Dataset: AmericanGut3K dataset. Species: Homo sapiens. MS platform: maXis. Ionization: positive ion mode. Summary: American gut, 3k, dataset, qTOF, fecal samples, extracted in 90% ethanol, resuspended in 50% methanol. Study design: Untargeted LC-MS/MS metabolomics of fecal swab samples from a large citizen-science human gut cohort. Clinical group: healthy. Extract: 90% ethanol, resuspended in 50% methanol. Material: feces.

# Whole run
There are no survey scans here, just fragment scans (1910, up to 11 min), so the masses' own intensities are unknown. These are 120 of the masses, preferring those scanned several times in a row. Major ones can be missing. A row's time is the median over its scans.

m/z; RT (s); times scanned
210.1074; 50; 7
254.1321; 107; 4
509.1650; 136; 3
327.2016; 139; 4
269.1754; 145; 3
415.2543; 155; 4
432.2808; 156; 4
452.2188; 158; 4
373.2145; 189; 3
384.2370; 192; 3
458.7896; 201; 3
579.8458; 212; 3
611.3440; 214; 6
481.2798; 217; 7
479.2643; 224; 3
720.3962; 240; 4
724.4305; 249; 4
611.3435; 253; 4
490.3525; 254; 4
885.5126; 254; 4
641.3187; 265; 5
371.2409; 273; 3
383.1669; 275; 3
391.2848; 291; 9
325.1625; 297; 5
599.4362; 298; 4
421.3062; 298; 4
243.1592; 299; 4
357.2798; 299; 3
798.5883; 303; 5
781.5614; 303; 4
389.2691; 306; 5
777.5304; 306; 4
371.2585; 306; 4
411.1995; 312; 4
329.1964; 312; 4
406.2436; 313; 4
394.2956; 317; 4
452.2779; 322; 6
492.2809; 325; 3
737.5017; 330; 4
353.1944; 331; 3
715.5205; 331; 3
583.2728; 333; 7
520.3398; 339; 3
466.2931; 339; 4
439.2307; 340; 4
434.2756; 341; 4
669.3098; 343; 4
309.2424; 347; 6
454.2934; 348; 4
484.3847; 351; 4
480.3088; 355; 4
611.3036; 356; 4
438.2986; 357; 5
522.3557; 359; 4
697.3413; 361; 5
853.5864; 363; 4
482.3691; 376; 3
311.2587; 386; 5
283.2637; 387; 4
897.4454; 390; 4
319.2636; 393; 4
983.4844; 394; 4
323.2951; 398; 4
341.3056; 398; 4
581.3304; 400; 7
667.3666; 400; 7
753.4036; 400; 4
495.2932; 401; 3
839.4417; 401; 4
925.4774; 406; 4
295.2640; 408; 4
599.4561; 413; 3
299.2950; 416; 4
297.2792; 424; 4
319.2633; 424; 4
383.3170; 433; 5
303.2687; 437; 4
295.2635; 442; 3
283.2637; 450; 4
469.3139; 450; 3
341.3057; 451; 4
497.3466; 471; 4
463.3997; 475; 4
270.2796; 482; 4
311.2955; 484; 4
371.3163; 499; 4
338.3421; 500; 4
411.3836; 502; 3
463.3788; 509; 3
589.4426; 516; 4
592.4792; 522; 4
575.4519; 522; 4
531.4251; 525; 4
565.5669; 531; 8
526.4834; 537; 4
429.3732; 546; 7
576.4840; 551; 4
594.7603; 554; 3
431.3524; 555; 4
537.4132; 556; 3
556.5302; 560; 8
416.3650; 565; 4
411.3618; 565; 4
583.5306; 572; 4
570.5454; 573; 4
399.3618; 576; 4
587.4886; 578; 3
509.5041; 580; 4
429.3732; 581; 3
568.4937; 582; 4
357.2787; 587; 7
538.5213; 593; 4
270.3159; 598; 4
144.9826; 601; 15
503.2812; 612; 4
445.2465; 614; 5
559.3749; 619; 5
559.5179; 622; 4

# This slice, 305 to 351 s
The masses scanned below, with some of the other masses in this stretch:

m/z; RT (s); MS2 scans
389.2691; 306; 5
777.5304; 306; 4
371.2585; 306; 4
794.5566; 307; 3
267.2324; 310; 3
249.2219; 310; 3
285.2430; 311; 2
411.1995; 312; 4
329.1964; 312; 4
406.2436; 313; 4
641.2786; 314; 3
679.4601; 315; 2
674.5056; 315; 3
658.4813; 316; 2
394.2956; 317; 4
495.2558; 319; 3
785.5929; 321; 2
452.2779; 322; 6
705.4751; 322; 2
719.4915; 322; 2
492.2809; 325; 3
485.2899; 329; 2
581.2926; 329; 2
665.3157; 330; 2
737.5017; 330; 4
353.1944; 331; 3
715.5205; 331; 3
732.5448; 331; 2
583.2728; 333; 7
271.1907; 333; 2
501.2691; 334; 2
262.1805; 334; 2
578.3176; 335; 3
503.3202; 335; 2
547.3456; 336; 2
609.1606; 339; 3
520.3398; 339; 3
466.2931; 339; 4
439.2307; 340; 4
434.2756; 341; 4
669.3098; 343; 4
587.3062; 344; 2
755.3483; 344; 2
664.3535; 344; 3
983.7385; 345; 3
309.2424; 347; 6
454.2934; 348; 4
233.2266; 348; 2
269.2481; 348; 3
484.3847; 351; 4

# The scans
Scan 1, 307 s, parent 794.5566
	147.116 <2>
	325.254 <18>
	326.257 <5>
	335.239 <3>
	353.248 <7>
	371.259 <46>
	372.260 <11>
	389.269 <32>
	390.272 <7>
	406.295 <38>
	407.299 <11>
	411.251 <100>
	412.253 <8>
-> The ion is C48H76NO8+. This ion alone may not settle the call.

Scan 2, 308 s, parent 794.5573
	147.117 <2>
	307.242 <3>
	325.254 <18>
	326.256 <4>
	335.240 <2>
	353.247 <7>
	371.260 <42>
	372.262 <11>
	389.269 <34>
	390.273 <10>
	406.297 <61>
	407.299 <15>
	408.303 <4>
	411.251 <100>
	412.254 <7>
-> The ion is C48H76NO8+. This ion alone may not settle the call.
Annotated peaks:
  406.297: C24H40NO4+
  389.269: C24H37O4+
  371.260: C27H33N+•
  353.247: C24H33O2+
  325.254: C23H33O+

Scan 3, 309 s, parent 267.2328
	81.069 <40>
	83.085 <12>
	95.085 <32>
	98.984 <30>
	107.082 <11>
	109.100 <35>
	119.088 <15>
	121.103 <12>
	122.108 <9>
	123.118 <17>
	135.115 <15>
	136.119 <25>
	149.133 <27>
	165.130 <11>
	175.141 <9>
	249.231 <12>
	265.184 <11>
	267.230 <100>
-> Small ions: 95.085 C7H11+, 83.085 C6H11+.

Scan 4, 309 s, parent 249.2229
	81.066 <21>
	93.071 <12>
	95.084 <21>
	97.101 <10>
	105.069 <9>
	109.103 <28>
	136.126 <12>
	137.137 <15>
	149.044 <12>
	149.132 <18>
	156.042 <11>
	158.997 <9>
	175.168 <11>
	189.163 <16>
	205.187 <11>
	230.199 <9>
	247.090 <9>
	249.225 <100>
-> Small ions: 149.132 C11H17+, 97.101 C7H13+.

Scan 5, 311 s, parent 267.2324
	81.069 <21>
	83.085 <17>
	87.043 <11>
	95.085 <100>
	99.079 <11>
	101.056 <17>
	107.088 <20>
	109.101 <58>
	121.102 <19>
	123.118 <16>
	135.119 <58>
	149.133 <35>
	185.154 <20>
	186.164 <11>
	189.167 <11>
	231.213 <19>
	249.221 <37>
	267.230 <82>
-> Ion formula probably C17H31O2+. This scan alone may not settle the call.
Annotated peaks:
  267.230: precursor
  249.221: C17H29O+ (loss of H2O)
  185.154: C11H21O2+ (loss of C6H10)
  149.133: C11H17+
  121.102: C9H13+
  109.101: C8H13+
  95.085: C7H11+
  81.069: C6H9+

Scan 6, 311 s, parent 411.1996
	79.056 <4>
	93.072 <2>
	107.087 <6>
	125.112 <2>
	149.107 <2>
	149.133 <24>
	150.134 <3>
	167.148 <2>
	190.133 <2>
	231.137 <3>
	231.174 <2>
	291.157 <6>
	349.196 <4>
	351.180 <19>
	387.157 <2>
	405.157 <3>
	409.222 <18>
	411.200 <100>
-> Ion formula probably C19H32NaO8+. This scan alone may not settle the call.
Annotated peaks:
  411.200: precursor
  351.180: C19H27O6+
  291.157: C15H24NaO4+
  231.174: C16H23O+
  149.133: C11H17+

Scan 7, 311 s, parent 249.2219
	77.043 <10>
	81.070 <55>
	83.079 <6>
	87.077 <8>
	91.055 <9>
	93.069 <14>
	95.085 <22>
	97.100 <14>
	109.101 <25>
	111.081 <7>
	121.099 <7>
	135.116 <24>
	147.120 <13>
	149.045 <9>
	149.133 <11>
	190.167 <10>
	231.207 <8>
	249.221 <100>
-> C17H29O+; most likely C17H28O as [M+H]+. No structure assigned. This scan alone may not settle the call.
Possible structures for C17H28O [M+H]+ (probability):
  CC1CCCC(C2CC3CCC2(C)C3(C)C)C1=O 0.04
  heptadeca-4,6,9,16-tetraen-3-ol, C=CCCCCCC=CCC=CC=CC(O)CC 0.04
  other 0.92
Annotated peaks:
  249.221: precursor
  149.133: C11H17+
  135.116: C10H15+
  111.081: C7H11O+
  109.101: C8H13+
  97.100: C7H13+
  95.085: C7H11+
  91.055: C7H7+
  81.070: C6H9+

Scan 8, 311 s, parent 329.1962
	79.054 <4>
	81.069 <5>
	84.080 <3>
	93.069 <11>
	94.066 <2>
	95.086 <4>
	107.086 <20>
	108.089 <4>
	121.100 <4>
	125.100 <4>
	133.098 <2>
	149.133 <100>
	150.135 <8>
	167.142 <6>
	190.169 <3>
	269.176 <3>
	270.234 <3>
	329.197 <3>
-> C17H29O6+; most likely C17H28O6 as [M+H]+. No structure assigned. This scan alone may not settle the call.
Annotated peaks:
  329.197: precursor
  149.133: C11H17+
  107.086: C8H11+
  93.069: C7H9+
  79.054: C6H7+

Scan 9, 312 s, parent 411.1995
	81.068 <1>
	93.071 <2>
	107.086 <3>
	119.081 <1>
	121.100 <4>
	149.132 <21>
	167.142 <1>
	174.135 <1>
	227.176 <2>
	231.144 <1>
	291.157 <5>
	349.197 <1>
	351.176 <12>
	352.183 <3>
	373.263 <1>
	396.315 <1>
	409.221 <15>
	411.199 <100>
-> The ion is C19H32NaO8+. This scan alone may not settle the call.

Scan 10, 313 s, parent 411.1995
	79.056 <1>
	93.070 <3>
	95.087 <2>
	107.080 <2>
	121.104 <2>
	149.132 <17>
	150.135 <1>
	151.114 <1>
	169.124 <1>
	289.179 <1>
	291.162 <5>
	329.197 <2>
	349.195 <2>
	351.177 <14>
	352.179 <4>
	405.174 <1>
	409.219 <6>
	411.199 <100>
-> Ion formula probably C19H32NaO8+. This scan alone may not settle the call.
Annotated peaks:
  411.199: precursor
  351.177: C17H28NaO6+ (loss of C2H4O2)
  329.197: C17H29O6+ (loss of C2H3NaO2)
  289.179: C18H25O3+
  149.132: C11H17+
  93.070: C7H9+

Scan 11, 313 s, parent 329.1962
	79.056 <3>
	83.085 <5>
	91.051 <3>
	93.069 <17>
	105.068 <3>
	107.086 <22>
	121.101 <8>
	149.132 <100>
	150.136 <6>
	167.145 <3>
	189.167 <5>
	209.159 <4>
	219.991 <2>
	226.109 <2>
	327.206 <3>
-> C17H29O6+; most likely C17H28O6 as [M+H]+. No structure assigned. This scan alone may not settle the call.
Annotated peaks:
  149.132: C11H17+
  121.101: C9H13+
  107.086: C8H11+
  83.085: C6H11+

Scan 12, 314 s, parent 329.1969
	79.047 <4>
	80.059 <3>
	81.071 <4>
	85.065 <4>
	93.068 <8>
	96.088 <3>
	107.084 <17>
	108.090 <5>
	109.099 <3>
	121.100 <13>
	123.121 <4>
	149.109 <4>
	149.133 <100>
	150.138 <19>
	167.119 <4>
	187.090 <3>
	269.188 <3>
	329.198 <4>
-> C17H29O6+; most likely C17H28O6 as [M+H]+. No structure assigned. This scan alone may not settle the call.
Annotated peaks:
  329.198: precursor
  149.133: C11H17+
  121.100: C9H13+

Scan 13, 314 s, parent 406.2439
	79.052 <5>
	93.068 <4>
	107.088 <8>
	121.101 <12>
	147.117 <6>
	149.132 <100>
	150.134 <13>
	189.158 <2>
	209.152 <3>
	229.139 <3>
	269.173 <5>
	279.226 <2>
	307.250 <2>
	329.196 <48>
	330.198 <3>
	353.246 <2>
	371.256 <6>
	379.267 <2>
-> Ion formula probably C19H36NO8+. This scan alone may not settle the call.
Annotated peaks:
  329.196: C17H29O6+ (loss of C2H7NO2)
  149.132: C11H17+
  147.117: C11H15+
  121.101: C9H13+

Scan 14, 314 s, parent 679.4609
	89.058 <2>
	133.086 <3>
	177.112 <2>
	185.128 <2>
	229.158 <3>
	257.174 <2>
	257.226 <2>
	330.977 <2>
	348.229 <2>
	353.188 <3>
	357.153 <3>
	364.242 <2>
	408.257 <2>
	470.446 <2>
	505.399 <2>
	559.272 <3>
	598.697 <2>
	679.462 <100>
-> Ion formula probably C33H68NaO12+. This ion alone may not settle the call.

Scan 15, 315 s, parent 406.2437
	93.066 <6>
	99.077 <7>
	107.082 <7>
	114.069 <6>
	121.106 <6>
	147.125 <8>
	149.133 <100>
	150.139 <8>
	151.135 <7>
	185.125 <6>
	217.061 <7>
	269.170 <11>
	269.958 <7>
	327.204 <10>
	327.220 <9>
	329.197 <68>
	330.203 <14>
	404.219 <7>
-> Ion formula probably C19H36NO8+.
Annotated peaks:
  327.204: C17H29NO5+•
  149.133: C11H17+

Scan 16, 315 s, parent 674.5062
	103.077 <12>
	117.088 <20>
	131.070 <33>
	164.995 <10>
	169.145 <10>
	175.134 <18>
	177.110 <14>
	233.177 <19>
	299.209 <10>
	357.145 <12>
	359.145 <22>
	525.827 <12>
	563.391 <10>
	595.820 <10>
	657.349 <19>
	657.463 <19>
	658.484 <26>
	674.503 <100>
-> The ion is C33H72NO12+. This scan alone may not settle the call.

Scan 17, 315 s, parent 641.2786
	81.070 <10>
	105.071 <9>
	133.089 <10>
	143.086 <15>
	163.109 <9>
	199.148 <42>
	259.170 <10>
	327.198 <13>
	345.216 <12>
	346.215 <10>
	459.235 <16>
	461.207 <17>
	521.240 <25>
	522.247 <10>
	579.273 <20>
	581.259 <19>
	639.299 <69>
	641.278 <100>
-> Small ions: 143.086 C11H11+, 81.070 C6H9+.

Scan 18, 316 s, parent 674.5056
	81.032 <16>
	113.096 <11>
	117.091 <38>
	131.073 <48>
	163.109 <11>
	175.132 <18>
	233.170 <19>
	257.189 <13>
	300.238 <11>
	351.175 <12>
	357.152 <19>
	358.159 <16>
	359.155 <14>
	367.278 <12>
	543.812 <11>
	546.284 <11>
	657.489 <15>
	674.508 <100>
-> The ion is C33H72NO12+. This scan alone may not settle the call.

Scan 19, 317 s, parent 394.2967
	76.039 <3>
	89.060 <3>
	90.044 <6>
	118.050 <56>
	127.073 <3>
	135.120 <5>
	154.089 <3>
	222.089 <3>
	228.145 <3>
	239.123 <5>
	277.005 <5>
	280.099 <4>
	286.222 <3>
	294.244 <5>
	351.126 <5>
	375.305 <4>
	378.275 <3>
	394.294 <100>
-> Ion formula probably C23H40NO4+. This scan alone may not settle the call.
Annotated peaks:
  394.294: precursor
  118.050: C4H8NO3+
  76.039: C2H6NO2+

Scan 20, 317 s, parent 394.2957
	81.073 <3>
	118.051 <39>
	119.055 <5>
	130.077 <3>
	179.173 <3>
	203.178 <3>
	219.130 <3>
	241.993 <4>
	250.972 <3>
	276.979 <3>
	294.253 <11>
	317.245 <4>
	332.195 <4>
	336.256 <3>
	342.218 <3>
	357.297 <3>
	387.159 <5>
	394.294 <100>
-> Ion formula probably C23H40NO4+. This scan alone may not settle the call.

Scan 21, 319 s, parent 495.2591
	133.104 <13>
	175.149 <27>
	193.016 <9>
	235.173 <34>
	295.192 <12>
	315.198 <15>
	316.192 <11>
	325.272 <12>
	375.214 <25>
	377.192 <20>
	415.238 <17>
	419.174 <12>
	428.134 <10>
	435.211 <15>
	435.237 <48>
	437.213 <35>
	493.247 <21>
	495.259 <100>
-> Ion formula probably C24H40NaO9+. This scan alone may not settle the call.

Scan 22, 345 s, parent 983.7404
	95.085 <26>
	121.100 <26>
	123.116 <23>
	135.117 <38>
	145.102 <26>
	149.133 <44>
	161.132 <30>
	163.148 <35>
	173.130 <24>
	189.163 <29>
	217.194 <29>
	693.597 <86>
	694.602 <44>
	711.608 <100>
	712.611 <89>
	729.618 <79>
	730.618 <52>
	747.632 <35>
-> Small ions: 163.148 C12H19+, 145.102 C11H13+, 135.117 C10H15+, 123.116 C9H15+.

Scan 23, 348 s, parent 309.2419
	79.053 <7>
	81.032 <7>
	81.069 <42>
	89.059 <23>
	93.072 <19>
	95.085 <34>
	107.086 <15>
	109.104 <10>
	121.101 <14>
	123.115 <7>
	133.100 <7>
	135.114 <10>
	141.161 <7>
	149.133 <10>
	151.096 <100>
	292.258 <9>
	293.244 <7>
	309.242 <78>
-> The ion is C19H33O3+. This scan alone may not settle the call.
Annotated peaks:
  309.242: precursor
  149.133: C11H17+
  133.100: C10H13+
  121.101: C9H13+
  107.086: C8H11+
  95.085: C7H11+
  81.069: C6H9+

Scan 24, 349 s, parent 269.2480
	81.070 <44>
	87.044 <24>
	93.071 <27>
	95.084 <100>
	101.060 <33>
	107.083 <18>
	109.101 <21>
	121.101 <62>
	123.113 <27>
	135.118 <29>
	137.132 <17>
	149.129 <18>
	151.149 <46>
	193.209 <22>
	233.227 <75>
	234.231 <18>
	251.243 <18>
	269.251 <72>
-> The ion is C17H33O2+. This scan alone may not settle the call.

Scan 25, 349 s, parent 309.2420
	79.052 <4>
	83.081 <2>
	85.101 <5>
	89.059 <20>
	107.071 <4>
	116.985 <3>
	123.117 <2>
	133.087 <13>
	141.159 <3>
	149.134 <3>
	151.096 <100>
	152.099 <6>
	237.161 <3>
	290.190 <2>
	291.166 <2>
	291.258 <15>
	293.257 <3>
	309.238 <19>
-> The ion is C19H33O3+. This scan alone may not settle the call. Some main peaks are unassigned, so the spectrum may be mixed.

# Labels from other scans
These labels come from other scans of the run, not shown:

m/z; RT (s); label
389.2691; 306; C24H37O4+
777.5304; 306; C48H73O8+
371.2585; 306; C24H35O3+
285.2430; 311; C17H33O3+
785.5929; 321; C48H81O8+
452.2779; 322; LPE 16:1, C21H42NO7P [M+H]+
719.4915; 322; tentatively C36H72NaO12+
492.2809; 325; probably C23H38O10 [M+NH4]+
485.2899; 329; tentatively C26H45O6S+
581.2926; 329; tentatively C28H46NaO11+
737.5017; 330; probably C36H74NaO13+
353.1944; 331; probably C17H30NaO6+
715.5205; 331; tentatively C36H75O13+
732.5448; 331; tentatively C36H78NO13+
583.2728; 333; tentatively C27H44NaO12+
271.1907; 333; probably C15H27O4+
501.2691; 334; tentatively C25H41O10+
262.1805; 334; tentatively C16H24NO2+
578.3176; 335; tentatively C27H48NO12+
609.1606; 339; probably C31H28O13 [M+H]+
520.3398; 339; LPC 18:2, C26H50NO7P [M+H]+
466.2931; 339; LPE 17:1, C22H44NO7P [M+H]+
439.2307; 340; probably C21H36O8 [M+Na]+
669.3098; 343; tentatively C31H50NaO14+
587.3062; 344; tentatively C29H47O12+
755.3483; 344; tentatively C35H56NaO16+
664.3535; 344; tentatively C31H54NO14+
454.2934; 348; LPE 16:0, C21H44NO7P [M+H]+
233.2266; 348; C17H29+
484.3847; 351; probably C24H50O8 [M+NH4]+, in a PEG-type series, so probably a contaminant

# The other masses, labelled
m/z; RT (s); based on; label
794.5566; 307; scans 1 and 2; probably C48H76NO8+
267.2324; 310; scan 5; tentatively C17H31O2+
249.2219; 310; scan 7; probably C17H28O [M+H]+
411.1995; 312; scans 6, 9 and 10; tentatively C19H32NaO8+
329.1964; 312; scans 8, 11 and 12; probably C17H28O6 [M+H]+
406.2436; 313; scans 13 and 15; tentatively C19H36NO8+
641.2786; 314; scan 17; unknown
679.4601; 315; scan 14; tentatively C33H68NaO12+
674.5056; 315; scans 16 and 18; probably C33H72NO12+
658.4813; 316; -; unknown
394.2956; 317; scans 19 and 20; tentatively C23H40NO4+
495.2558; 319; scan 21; tentatively C24H40NaO9+
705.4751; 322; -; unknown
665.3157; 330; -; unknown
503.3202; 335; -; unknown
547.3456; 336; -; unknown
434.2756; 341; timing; probably [M+NH4]+ of the molecule that gives 439.2307 (C21H36O8)
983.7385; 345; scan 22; unknown
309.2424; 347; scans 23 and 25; probably C19H33O3+
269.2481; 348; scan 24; probably C17H33O2+

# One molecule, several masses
- At 340 s, 2 masses probably come from one molecule, C21H36O8: 439.2307 [M+Na]+ and 434.2756 [M+NH4]+.